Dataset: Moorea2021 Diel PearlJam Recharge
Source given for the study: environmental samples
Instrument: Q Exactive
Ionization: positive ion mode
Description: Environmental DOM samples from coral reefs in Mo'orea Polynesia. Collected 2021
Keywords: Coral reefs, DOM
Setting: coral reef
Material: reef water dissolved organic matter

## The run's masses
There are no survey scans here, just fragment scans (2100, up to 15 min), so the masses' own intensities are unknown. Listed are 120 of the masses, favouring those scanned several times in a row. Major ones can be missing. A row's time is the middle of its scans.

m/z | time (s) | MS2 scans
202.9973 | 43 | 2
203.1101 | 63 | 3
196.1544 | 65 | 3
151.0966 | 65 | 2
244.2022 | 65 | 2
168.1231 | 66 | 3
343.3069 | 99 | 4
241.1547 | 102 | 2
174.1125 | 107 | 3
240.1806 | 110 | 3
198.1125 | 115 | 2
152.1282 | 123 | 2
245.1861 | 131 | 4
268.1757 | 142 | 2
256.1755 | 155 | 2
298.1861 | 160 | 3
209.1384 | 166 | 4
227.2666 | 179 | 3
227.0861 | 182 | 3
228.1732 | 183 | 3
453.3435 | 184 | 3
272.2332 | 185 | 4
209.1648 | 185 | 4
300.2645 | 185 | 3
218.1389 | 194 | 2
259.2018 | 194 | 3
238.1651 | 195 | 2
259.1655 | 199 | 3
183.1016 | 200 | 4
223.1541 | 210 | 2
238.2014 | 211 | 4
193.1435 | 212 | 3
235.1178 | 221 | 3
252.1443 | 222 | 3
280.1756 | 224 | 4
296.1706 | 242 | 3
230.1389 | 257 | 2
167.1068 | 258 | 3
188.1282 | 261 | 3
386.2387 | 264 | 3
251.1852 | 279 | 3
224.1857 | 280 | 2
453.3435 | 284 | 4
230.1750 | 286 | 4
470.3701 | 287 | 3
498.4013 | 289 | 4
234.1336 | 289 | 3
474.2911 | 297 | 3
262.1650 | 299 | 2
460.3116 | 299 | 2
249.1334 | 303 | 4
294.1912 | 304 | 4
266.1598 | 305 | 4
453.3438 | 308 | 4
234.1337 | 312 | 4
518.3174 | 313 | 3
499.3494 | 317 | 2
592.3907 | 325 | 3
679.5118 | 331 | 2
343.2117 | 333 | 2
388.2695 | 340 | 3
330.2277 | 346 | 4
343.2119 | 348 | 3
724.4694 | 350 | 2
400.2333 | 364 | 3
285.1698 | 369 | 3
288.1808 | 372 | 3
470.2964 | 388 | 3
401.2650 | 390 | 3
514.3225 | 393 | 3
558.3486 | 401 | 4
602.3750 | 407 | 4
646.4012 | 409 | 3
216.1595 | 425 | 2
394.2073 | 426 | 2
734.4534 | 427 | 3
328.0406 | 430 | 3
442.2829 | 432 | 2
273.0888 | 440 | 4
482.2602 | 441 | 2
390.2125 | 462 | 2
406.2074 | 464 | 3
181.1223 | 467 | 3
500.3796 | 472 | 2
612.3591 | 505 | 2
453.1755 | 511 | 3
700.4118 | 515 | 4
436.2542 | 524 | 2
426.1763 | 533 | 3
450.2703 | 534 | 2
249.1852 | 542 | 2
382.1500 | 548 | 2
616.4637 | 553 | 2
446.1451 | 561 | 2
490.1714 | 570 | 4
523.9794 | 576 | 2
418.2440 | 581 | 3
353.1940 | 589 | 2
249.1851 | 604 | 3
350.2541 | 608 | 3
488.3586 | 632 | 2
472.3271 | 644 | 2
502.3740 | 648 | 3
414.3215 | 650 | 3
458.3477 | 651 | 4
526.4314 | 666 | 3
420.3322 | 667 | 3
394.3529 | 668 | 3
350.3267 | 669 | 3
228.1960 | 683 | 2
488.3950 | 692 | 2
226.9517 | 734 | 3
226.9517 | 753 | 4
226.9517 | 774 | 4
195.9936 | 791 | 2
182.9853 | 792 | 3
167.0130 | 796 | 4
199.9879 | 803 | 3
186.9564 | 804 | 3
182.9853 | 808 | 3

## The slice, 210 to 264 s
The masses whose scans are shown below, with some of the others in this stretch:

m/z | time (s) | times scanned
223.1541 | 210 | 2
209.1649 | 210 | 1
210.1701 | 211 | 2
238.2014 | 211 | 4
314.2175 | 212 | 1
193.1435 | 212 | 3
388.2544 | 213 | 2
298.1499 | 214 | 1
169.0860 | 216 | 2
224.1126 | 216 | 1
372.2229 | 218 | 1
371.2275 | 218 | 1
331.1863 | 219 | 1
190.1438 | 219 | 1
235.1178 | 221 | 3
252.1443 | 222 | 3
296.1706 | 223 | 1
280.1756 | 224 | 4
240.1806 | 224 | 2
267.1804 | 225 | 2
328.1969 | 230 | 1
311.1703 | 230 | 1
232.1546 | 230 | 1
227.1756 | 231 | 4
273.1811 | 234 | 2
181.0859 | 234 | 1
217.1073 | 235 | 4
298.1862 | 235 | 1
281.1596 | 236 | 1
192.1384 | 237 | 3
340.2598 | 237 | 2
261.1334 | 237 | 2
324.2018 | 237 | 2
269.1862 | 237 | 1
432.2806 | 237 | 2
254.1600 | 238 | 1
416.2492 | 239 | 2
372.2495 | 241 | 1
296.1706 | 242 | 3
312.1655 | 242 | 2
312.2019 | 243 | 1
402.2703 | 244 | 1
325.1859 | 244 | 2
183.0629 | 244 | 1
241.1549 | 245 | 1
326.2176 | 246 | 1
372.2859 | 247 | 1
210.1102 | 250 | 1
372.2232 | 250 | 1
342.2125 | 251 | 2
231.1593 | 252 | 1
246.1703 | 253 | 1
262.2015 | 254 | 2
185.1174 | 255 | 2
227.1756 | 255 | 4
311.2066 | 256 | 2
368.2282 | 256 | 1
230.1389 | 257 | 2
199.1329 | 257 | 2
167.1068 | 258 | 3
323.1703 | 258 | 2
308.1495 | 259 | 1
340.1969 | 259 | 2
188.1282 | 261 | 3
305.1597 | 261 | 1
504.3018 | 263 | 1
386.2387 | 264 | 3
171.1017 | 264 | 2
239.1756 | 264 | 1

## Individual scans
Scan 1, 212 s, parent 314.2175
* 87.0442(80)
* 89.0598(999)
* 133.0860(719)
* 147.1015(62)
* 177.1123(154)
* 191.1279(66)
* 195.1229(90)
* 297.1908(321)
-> Likely formula C13H28O7 ([M+NH4]+, ion C13H32NO7+).
Assigned peaks:
297.1908: C13H29O7+ (loss of NH3)
195.1229: C8H19O5+ (loss of C5H13NO2)
147.1015: C7H15O3+
133.0860: C6H13O3+
89.0598: C4H9O2+
87.0442: C4H7O2+

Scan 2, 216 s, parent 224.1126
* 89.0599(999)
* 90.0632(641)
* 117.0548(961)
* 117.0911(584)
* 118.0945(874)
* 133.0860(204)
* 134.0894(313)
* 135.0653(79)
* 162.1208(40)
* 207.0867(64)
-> Likely formula C8H14O6 ([M+NH4]+, ion C8H18NO6+).
Assigned peaks:
207.0867: C8H15O6+ (loss of NH3)
135.0653: C5H11O4+ (loss of C3H7NO2)
133.0860: C6H13O3+ (loss of C2H5NO3)
117.0911: C6H13O2+ (loss of C2H5NO4)
117.0548: C5H9O3+ (loss of C3H9NO3)
89.0599: C4H9O2+ (loss of C4H9NO4)

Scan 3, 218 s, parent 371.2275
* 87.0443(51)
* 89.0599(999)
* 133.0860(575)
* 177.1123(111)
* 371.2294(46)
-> The ion is C16H35O9+.
Assigned peaks:
371.2294: C16H35O9+ precursor
177.1123: C8H17O4+ (loss of C8H18O5)
133.0860: C6H13O3+
89.0599: C4H9O2+
87.0443: C4H7O2+

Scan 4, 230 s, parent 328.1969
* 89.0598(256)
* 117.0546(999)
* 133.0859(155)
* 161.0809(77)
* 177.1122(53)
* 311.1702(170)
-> Likely COC(=O)COCCOCCOCCOCCOCCO (C13H26O8, [M+NH4]+).
Assigned peaks:
311.1702: C13H27O8+ (loss of NH3)
177.1122: C8H17O4+ (*CCOCCOCCOCCO)
161.0809: C7H13O4+
133.0859: C6H13O3+ (*CCOCCOCCO)
117.0546: C5H9O3+
89.0598: C4H9O2+ (*CCOCCO)
Structure candidates for C13H26O8 [M+NH4]+, most likely first:
COC(=O)COCCOCCOCCOCCOCCO 0.73
none of these 0.27

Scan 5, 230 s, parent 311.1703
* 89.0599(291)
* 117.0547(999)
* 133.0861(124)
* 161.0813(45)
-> Elutes with scan 4, and together they fit one molecule, C13H26O8, as [M+NH4]+ there and [M+H]+ here. The ion is then C13H27O8+.
Assigned peaks:
161.0813: C7H13O4+ (loss of C6H14O4)
133.0861: C6H13O3+ (loss of C7H14O5)
117.0547: C5H9O3+ (loss of C8H18O5)
89.0599: C4H9O2+

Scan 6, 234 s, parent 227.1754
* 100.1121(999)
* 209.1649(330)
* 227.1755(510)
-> The ion is C12H23N2O2+.
Assigned peaks:
227.1755: C12H23N2O2+ precursor
209.1649: C12H21N2O+ (loss of H2O)
100.1121: C6H14N+ (loss of C6H9NO2)

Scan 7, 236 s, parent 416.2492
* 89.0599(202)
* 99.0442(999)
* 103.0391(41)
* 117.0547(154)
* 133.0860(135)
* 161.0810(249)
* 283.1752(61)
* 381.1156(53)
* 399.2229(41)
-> Likely formula C17H34O10 ([M+NH4]+, ion C17H38NO10+).
Assigned peaks:
399.2229: C17H35O10+ (loss of NH3)
283.1752: C12H27O7+ (loss of C5H11NO3)
161.0810: C7H13O4+
133.0860: C6H13O3+
117.0547: C5H9O3+
103.0391: C4H7O3+
99.0442: C5H7O2+
89.0599: C4H9O2+

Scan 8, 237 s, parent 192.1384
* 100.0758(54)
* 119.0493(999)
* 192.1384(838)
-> The ion is C12H18NO+.
Assigned peaks:
192.1384: C12H18NO+ precursor
119.0493: C8H7O+ (loss of C4H11N)
100.0758: C5H10NO+ (loss of C7H8)

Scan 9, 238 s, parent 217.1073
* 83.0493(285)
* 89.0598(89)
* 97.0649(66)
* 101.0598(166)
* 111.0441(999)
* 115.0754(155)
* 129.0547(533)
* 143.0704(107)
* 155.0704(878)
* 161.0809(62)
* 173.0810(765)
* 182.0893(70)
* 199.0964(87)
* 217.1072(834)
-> The ion is C10H17O5+. May be an in-source fragment.
Assigned peaks:
217.1072: C10H17O5+ precursor
199.0964: C10H15O4+ (loss of H2O)
173.0810: C8H13O4+ (loss of C2H4O)
161.0809: C7H13O4+ (loss of C3H4O)
155.0704: C8H11O3+ (loss of C2H6O2)
143.0704: C7H11O3+ (loss of C3H6O2)
129.0547: C6H9O3+ (loss of C4H8O2)
115.0754: C6H11O2+ (loss of C4H6O3)
111.0441: C6H7O2+ (loss of C4H10O3)
101.0598: C5H9O2+ (loss of C5H8O3)
97.0649: C6H9O+ (loss of C4H8O4)
89.0598: C4H9O2+ (loss of C6H8O3)
83.0493: C5H7O+ (loss of C5H10O4)

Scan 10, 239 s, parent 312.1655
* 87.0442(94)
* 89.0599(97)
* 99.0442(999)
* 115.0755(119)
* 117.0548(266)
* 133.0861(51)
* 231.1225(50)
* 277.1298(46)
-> Likely formula C12H22O8 ([M+NH4]+, ion C12H26NO8+).
Assigned peaks:
277.1298: C12H21O7+ (loss of H2O + NH3)
231.1225: C11H19O5+
133.0861: C6H13O3+ (loss of C6H13NO5)
117.0548: C5H9O3+ (loss of C7H17NO5)
115.0755: C6H11O2+ (loss of C6H15NO6)
99.0442: C5H7O2+
89.0599: C4H9O2+
87.0442: C4H7O2+
Structure candidates for C12H22O8 [M+NH4]+, most likely first:
O=C(O)CCOCCOCCOCCOCCC(=O)O 0.27
none of these 0.73

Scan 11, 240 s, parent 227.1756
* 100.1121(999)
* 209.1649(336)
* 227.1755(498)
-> The ion is C12H23N2O2+.
Assigned peaks:
227.1755: C12H23N2O2+ precursor
209.1649: C12H21N2O+ (loss of H2O)
100.1121: C6H14N+ (loss of C6H9NO2)

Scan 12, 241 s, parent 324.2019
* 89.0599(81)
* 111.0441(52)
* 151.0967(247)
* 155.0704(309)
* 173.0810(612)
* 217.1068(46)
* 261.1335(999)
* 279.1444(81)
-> Likely formula C14H26O7 ([M+NH4]+, ion C14H30NO7+).
Assigned peaks:
279.1444: C12H23O7+ (loss of C2H7N)
261.1335: C12H21O6+
173.0810: C8H13O4+
155.0704: C8H11O3+
151.0967: C6H15O4+ (loss of C8H15NO3)
111.0441: C6H7O2+
89.0599: C4H9O2+
Structure candidates for C14H26O7 [M+NH4]+, most likely first:
6-[2-[2-(2-ethoxyethoxy)ethoxy]ethoxy]-6-oxohexanoic acid, CCOCCOCCOCCOC(=O)CCCCC(=O)O 0.14
CCOC(=O)CCCCC(=O)OCCOCCOCCO (in silico) 0.05
none of these 0.81

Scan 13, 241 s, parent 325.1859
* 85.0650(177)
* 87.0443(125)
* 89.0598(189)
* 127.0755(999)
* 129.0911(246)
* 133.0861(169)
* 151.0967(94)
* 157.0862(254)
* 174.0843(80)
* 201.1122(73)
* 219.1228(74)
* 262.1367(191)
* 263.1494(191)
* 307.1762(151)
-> Likely formula C14H28O8 ([M+H]+, ion C14H29O8+).
Assigned peaks:
307.1762: C14H27O7+ (loss of H2O)
263.1494: C12H23O6+ (loss of C2H6O2)
219.1228: C10H19O5+ (loss of C4H10O3)
157.0862: C8H13O3+
151.0967: C6H15O4+ (loss of C8H14O4)
133.0861: C6H13O3+ (loss of C8H16O5)
129.0911: C7H13O2+ (loss of C7H16O6)
127.0755: C7H11O2+
89.0598: C4H9O2+
87.0443: C4H7O2+
85.0650: C5H9O+

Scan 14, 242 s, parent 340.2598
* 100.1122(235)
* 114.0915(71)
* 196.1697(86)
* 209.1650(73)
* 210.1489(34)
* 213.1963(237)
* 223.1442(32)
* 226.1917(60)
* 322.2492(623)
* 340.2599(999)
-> Likely formula C18H33N3O3 ([M+H]+, ion C18H34N3O3+).
Assigned peaks:
340.2599: C18H34N3O3+ precursor
322.2492: C18H32N3O2+ (loss of H2O)
226.1917: C12H24N3O+ (loss of C6H10O2)
223.1442: C12H19N2O2+ (loss of C6H15NO)
213.1963: C12H25N2O+ (loss of C6H9NO2)
210.1489: C12H20NO2+ (loss of C6H14N2O)
209.1650: C12H21N2O+ (loss of C6H13NO2)
196.1697: C12H22NO+ (loss of C6H12N2O2)
114.0915: C6H12NO+
100.1122: C6H14N+
Structure candidates for C18H33N3O3 [M+H]+, most likely first:
O=C1CCCCCNC(=O)CCCCC(=O)NCCCCCCN1 (in silico) 0.17
O=C1CCCCCNC(=O)CCCCCNC(=O)CCCCCN1 0.12
none of these 0.71

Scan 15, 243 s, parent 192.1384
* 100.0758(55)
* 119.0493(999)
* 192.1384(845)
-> The ion is C12H18NO+. Class: Benzene and substituted derivatives.
Assigned peaks:
192.1384: C12H18NO+ precursor
119.0493: C8H7O+ (loss of C4H11N)
100.0758: C5H10NO+ (loss of C7H8)

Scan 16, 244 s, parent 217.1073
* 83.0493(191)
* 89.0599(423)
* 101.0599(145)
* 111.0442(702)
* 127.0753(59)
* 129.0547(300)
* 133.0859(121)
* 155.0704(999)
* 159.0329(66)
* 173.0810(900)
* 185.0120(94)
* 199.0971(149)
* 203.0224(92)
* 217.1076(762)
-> The ion is C10H17O5+. May be an in-source fragment.
Assigned peaks:
217.1076: C10H17O5+ precursor
199.0971: C10H15O4+ (loss of H2O)
173.0810: C8H13O4+ (loss of C2H4O)
155.0704: C8H11O3+ (loss of C2H6O2)
133.0859: C6H13O3+ (loss of C4H4O2)
129.0547: C6H9O3+ (loss of C4H8O2)
127.0753: C7H11O2+ (loss of C3H6O3)
111.0442: C6H7O2+ (loss of C4H10O3)
101.0599: C5H9O2+ (loss of C5H8O3)
89.0599: C4H9O2+ (loss of C6H8O3)
83.0493: C5H7O+ (loss of C5H10O4)

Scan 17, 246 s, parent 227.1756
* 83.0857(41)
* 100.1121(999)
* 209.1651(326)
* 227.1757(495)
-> The ion is C12H23N2O2+.
Assigned peaks:
227.1757: C12H23N2O2+ precursor
209.1651: C12H21N2O+ (loss of H2O)
100.1121: C6H14N+ (loss of C6H9NO2)
83.0857: C6H11+ (loss of C6H12N2O2)

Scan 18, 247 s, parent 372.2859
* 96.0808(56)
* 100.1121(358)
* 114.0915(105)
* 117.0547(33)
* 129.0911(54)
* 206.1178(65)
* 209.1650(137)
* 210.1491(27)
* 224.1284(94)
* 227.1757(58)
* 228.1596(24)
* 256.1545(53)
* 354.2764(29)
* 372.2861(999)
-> Likely formula C19H37N3O4 ([M+H]+, ion C19H38N3O4+). Class: Fatty Acyls.
Assigned peaks:
372.2861: C19H38N3O4+ precursor
354.2764: C19H36N3O3+ (loss of H2O)
256.1545: C13H22NO4+ (loss of C6H16N2)
228.1596: C12H22NO3+ (loss of C7H16N2O)
227.1757: C12H23N2O2+ (loss of C7H15NO2)
210.1491: C12H20NO2+ (loss of C7H18N2O2)
209.1650: C12H21N2O+ (loss of C7H17NO3)
129.0911: C7H13O2+
117.0547: C5H9O3+
114.0915: C6H12NO+
100.1121: C6H14N+
96.0808: C6H10N+

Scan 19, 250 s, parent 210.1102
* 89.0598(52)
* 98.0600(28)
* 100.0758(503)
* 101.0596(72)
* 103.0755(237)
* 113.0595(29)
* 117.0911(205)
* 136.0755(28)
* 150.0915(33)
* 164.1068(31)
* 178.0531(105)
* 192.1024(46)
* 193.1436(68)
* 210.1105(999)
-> Likely formula C9H17NO3 ([M+Na]+, ion C9H17NNaO3+). Another ion of the same compound would help confirm this.
Assigned peaks:
210.1105: C9H17NNaO3+ precursor
150.0915: C9H12NO+
136.0755: C8H10NO+
117.0911: C6H13O2+ (loss of C3H4NNaO)
113.0595: C6H9O2+ (loss of C3H8NNaO)
103.0755: C5H11O2+ (loss of C4H6NNaO)
101.0596: C5H9O2+ (loss of C4H8NNaO)
100.0758: C5H10NO+ (loss of C4H7NaO2)
98.0600: C5H8NO+ (loss of C4H9NaO2)
89.0598: C4H9O2+ (loss of C5H8NNaO)

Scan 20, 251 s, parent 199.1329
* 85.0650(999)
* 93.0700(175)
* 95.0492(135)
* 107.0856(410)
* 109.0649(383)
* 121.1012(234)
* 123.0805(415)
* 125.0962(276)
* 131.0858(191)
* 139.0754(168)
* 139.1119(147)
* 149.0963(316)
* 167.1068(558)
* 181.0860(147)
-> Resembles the [M+H]+ spectrum of Methyl jasmonate (CCC=CCC1C(=O)CCC1CC(=O)OC, m/z 225.1485); the precursor differs by -C2H2. Formula C11H18O3, [M+H]+. The scaffold is a hypothesis.
Assigned peaks:
167.1068: C10H15O2+ (loss of CH4O)
149.0963: C10H13O+
139.1119: C9H15O+ (loss of C2H4O2)
139.0754: C8H11O2+ (loss of C3H8O)
131.0858: C10H11+
125.0962: C8H13O+ (loss of C3H6O2)
123.0805: C8H11O+ (loss of C3H8O2)
121.1012: C9H13+ (loss of C2H6O3)
109.0649: C7H9O+ (loss of C4H10O2)
107.0856: C8H11+ (loss of C3H8O3)
95.0492: C6H7O+ (loss of C5H12O2)
93.0700: C7H9+ (loss of C4H10O3)
85.0650: C5H9O+ (loss of C6H10O2)

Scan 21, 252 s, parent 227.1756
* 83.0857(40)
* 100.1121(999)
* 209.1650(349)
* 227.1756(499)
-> The ion is C12H23N2O2+.
Assigned peaks:
227.1756: C12H23N2O2+ precursor
209.1650: C12H21N2O+ (loss of H2O)
100.1121: C6H14N+ (loss of C6H9NO2)
83.0857: C6H11+ (loss of C6H12N2O2)

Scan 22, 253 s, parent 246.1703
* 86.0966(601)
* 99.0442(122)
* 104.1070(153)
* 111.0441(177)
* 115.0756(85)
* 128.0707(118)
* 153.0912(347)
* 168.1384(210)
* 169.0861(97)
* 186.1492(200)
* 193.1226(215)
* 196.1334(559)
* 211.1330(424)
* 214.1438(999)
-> The ion is C12H24NO4+.
Assigned peaks:
214.1438: C11H20NO3+ (loss of CH4O)
211.1330: C12H19O3+ (loss of H2O + NH3)
196.1334: C11H18NO2+
193.1226: C12H17O2+ (loss of 2 H2O + NH3)
186.1492: C10H20NO2+ (loss of C2H4O2)
169.0861: C9H13O3+
168.1384: C10H18NO+ (loss of C2H6O3)
153.0912: C9H13O2+
128.0707: C6H10NO2+ (loss of C6H14O2)
115.0756: C6H11O2+ (loss of C6H13NO2)
111.0441: C6H7O2+
104.1070: C5H14NO+ (loss of C7H10O3)
99.0442: C5H7O2+ (loss of C7H17NO2)
86.0966: C5H12N+ (loss of C7H12O4)

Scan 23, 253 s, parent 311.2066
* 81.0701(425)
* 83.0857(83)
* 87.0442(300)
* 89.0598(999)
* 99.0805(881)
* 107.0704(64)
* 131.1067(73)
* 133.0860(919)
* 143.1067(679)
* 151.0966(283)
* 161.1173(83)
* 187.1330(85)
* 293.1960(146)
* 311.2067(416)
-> Likely formula C14H30O7 ([M+H]+, ion C14H31O7+).
Assigned peaks:
311.2067: C14H31O7+ precursor
293.1960: C14H29O6+ (loss of H2O)
161.1173: C8H17O3+ (loss of C6H14O4)
151.0966: C6H15O4+ (loss of C8H16O3)
143.1067: C8H15O2+
133.0860: C6H13O3+ (loss of C8H18O4)
131.1067: C7H15O2+ (loss of C7H16O5)
107.0704: C4H11O3+
99.0805: C6H11O+
89.0598: C4H9O2+
87.0442: C4H7O2+
83.0857: C6H11+
81.0701: C6H9+

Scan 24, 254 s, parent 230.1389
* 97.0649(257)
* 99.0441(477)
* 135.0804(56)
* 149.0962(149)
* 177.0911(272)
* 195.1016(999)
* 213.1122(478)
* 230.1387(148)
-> The ion is C11H20NO4+. Class: Lactones.
Assigned peaks:
230.1387: C11H20NO4+ precursor
213.1122: C11H17O4+ (loss of NH3)
195.1016: C11H15O3+ (loss of H2O + NH3)
177.0911: C11H13O2+ (loss of 2 H2O + NH3)
149.0962: C10H13O+
135.0804: C9H11O+
99.0441: C5H7O2+ (loss of C6H13NO2)
97.0649: C6H9O+ (loss of C5H11NO3)

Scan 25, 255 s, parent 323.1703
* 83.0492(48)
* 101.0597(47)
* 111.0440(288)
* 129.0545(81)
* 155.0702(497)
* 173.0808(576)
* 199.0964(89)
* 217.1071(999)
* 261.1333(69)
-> The ion is C14H27O8+. Class: Fatty Acyls.
Assigned peaks:
261.1333: C12H21O6+ (loss of C2H6O2)
217.1071: C10H17O5+ (loss of C4H10O3)
173.0808: C8H13O4+ (loss of C6H14O4)
155.0702: C8H11O3+
129.0545: C6H9O3+ (loss of C8H18O5)
111.0440: C6H7O2+
101.0597: C5H9O2+
83.0492: C5H7O+

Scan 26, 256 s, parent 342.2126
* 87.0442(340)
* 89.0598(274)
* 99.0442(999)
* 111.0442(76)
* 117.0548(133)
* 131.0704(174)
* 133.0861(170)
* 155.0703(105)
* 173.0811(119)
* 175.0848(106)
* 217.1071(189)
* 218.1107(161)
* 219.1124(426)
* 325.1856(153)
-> Likely formula C14H28O8 ([M+NH4]+, ion C14H32NO8+).
Assigned peaks:
325.1856: C14H29O8+ (loss of NH3)
173.0811: C8H13O4+
155.0703: C8H11O3+
133.0861: C6H13O3+
131.0704: C6H11O3+
117.0548: C5H9O3+
111.0442: C6H7O2+
99.0442: C5H7O2+
89.0598: C4H9O2+
87.0442: C4H7O2+

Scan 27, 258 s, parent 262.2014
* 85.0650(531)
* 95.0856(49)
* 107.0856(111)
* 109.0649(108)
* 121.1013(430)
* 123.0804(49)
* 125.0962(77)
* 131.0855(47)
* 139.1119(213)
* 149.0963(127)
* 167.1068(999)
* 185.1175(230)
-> Likely formula C13H24O4 ([M+NH4]+, ion C13H28NO4+).
Assigned peaks:
185.1175: C10H17O3+
167.1068: C10H15O2+
149.0963: C10H13O+
139.1119: C9H15O+
131.0855: C10H11+
125.0962: C8H13O+
123.0804: C8H11O+
121.1013: C9H13+
109.0649: C7H9O+
107.0856: C8H11+
95.0856: C7H11+
85.0650: C5H9O+ (loss of C8H19NO3)

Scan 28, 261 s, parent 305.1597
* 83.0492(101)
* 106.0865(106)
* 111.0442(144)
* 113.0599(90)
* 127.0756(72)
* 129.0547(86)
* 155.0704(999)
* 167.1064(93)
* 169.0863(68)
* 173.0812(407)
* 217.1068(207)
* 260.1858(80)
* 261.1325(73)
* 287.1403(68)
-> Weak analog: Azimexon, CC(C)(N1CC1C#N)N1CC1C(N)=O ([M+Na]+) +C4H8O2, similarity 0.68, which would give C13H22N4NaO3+. Small ions: 155.0704 C8H11O3+, 129.0547 C6H9O3+, 127.0756 C7H11O2+, 113.0599 C6H9O2+, 111.0442 C6H7O2+, 106.0865 C4H12NO2+, 83.0492 C5H7O+.

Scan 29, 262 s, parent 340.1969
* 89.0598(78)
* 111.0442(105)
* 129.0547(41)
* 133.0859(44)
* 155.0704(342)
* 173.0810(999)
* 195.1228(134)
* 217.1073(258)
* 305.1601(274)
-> Tentatively O=C(O)CCCCC(=O)OCCOCCOCCOCCO or a related isomer (C14H26O8, [M+NH4]+).
Assigned peaks:
305.1601: C14H25O7+ (loss of H2O + NH3)
195.1228: C8H19O5+ (loss of C6H11NO3)
173.0810: C8H13O4+
155.0704: C8H11O3+
133.0859: C6H13O3+
129.0547: C6H9O3+
111.0442: C6H7O2+
89.0598: C4H9O2+
Structure candidates for C14H26O8 [M+NH4]+, most likely first:
O=C(O)CCCCC(=O)OCCOCCOCCOCCO 0.27
bis[2-(2-hydroxyethoxy)ethyl] hexanedioate, O=C(CCCCC(=O)OCCOCCO)OCCOCCO 0.06
none of these 0.67

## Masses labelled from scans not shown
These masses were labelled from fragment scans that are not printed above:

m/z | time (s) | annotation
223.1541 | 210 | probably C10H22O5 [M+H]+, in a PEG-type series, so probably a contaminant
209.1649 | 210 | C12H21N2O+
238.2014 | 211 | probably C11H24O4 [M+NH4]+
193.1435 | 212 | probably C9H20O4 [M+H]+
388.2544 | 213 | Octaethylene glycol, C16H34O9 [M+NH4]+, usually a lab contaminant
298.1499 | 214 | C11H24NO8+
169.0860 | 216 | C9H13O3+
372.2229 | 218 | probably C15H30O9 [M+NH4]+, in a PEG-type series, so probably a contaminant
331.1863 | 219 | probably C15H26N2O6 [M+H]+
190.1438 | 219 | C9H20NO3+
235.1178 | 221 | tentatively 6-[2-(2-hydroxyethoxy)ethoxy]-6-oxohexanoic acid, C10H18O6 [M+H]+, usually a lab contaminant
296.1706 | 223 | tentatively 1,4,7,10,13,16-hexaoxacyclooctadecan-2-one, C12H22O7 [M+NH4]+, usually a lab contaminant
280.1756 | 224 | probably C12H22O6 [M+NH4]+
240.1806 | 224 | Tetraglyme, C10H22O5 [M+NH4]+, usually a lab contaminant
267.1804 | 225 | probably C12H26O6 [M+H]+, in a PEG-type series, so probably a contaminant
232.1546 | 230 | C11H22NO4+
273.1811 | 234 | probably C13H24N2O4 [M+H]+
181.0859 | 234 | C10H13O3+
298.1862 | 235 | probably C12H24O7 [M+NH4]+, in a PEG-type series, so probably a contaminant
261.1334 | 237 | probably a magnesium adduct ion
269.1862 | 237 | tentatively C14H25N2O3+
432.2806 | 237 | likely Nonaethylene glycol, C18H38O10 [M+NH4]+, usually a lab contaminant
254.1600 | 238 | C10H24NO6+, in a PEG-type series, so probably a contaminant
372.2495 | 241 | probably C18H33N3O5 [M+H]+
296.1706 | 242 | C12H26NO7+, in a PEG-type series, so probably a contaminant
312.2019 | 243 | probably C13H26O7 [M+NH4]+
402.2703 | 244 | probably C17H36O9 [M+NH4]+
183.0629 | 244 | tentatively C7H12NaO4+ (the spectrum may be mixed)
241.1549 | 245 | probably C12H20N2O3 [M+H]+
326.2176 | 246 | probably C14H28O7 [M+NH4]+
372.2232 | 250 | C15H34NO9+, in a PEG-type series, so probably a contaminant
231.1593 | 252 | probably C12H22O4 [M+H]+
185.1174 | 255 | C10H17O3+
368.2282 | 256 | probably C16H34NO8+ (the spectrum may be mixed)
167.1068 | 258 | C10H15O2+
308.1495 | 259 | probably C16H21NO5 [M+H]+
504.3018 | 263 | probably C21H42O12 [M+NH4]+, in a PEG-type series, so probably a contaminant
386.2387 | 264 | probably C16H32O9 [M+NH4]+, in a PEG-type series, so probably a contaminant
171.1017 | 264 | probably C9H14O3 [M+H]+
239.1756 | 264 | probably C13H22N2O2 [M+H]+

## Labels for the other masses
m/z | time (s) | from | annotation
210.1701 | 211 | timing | probably [M+NH4]+ of the molecule that gives 193.1435 (C9H20O4)
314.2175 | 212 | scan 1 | probably C13H28O7 [M+NH4]+
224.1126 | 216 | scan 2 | probably C8H14O6 [M+NH4]+
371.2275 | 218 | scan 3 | C16H35O9+
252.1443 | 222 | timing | probably [M+NH4]+ of the molecule that gives 235.1178 (C10H18O6), usually a lab contaminant
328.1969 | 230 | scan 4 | likely COC(=O)COCCOCCOCCOCCOCCO, C13H26O8 [M+NH4]+, usually a lab contaminant
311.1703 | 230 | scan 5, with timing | probably [M+H]+ of the molecule that gives 328.1969 (likely COC(=O)COCCOCCOCCOCCOCCO), usually a lab contaminant
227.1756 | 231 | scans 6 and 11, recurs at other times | C12H23N2O2+ (perhaps background, or a peak's tail)
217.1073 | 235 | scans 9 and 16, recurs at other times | C10H17O5+ (perhaps background, or a peak's tail)
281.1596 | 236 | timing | probably [M+H]+ of the molecule that gives 298.1862 (C12H24O7), in a PEG-type series, so probably a contaminant
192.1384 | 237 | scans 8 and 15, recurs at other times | C12H18NO+ (perhaps background, or a peak's tail)
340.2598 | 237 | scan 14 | probably C18H33N3O3 [M+H]+
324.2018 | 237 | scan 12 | probably C14H26O7 [M+NH4]+
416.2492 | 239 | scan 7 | probably C17H34O10 [M+NH4]+, in a PEG-type series, so probably a contaminant
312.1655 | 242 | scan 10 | probably C12H22O8 [M+NH4]+
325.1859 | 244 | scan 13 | probably C14H28O8 [M+H]+
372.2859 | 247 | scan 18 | probably C19H37N3O4 [M+H]+
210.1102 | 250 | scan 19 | probably C9H17NO3 [M+Na]+
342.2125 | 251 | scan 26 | probably C14H28O8 [M+NH4]+, in a PEG-type series, so probably a contaminant
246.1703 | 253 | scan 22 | C12H24NO4+
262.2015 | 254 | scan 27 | probably C13H24O4 [M+NH4]+
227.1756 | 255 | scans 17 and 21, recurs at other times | C12H23N2O2+ (perhaps background, or a peak's tail)
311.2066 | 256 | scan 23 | probably C14H30O7 [M+H]+, in a PEG-type series, so probably a contaminant
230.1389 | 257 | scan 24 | C11H20NO4+
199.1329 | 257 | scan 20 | probably C11H18O3 [M+H]+
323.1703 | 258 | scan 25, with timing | probably [M+H]+ of the molecule that gives 340.1969 (tentatively O=C(O)CCCCC(=O)OCCOCCOCCOCCO or an isomer), usually a lab contaminant
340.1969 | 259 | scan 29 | tentatively O=C(O)CCCCC(=O)OCCOCCOCCOCCO or an isomer, C14H26O8 [M+NH4]+, usually a lab contaminant
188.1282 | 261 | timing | probably [M+NH4]+ of the molecule that gives 171.1017 (C9H14O3)
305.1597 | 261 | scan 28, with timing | probably [M+H-H2O]+ of the molecule that gives 340.1969 (tentatively O=C(O)CCCCC(=O)OCCOCCOCCOCCO or an isomer), usually a lab contaminant

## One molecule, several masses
- At 212 s, 2 masses probably come from one molecule, C9H20O4: 193.1435 [M+H]+ and 210.1701 [M+NH4]+.
- At 221 s, 2 masses probably come from one molecule, tentatively 6-[2-(2-hydroxyethoxy)ethoxy]-6-oxohexanoic acid (C10H18O6), usually a lab contaminant: 235.1178 [M+H]+ and 252.1443 [M+NH4]+.
- At 230 s, 2 masses probably come from one molecule, likely COC(=O)COCCOCCOCCOCCOCCO (C13H26O8), usually a lab contaminant: 328.1969 [M+NH4]+ and 311.1703 [M+H]+.
- At 235 s, 2 masses probably come from one molecule, C12H24O7, in a PEG-type series, so probably a contaminant: 298.1862 [M+NH4]+ and 281.1596 [M+H]+.
- At 259 s, 3 masses probably come from one molecule, tentatively O=C(O)CCCCC(=O)OCCOCCOCCOCCO or an isomer (C14H26O8), usually a lab contaminant: 340.1969 [M+NH4]+, 323.1703 [M+H]+ and 305.1597 [M+H-H2O]+.
- At 264 s, 2 masses probably come from one molecule, C9H14O3: 171.1017 [M+H]+ and 188.1282 [M+NH4]+.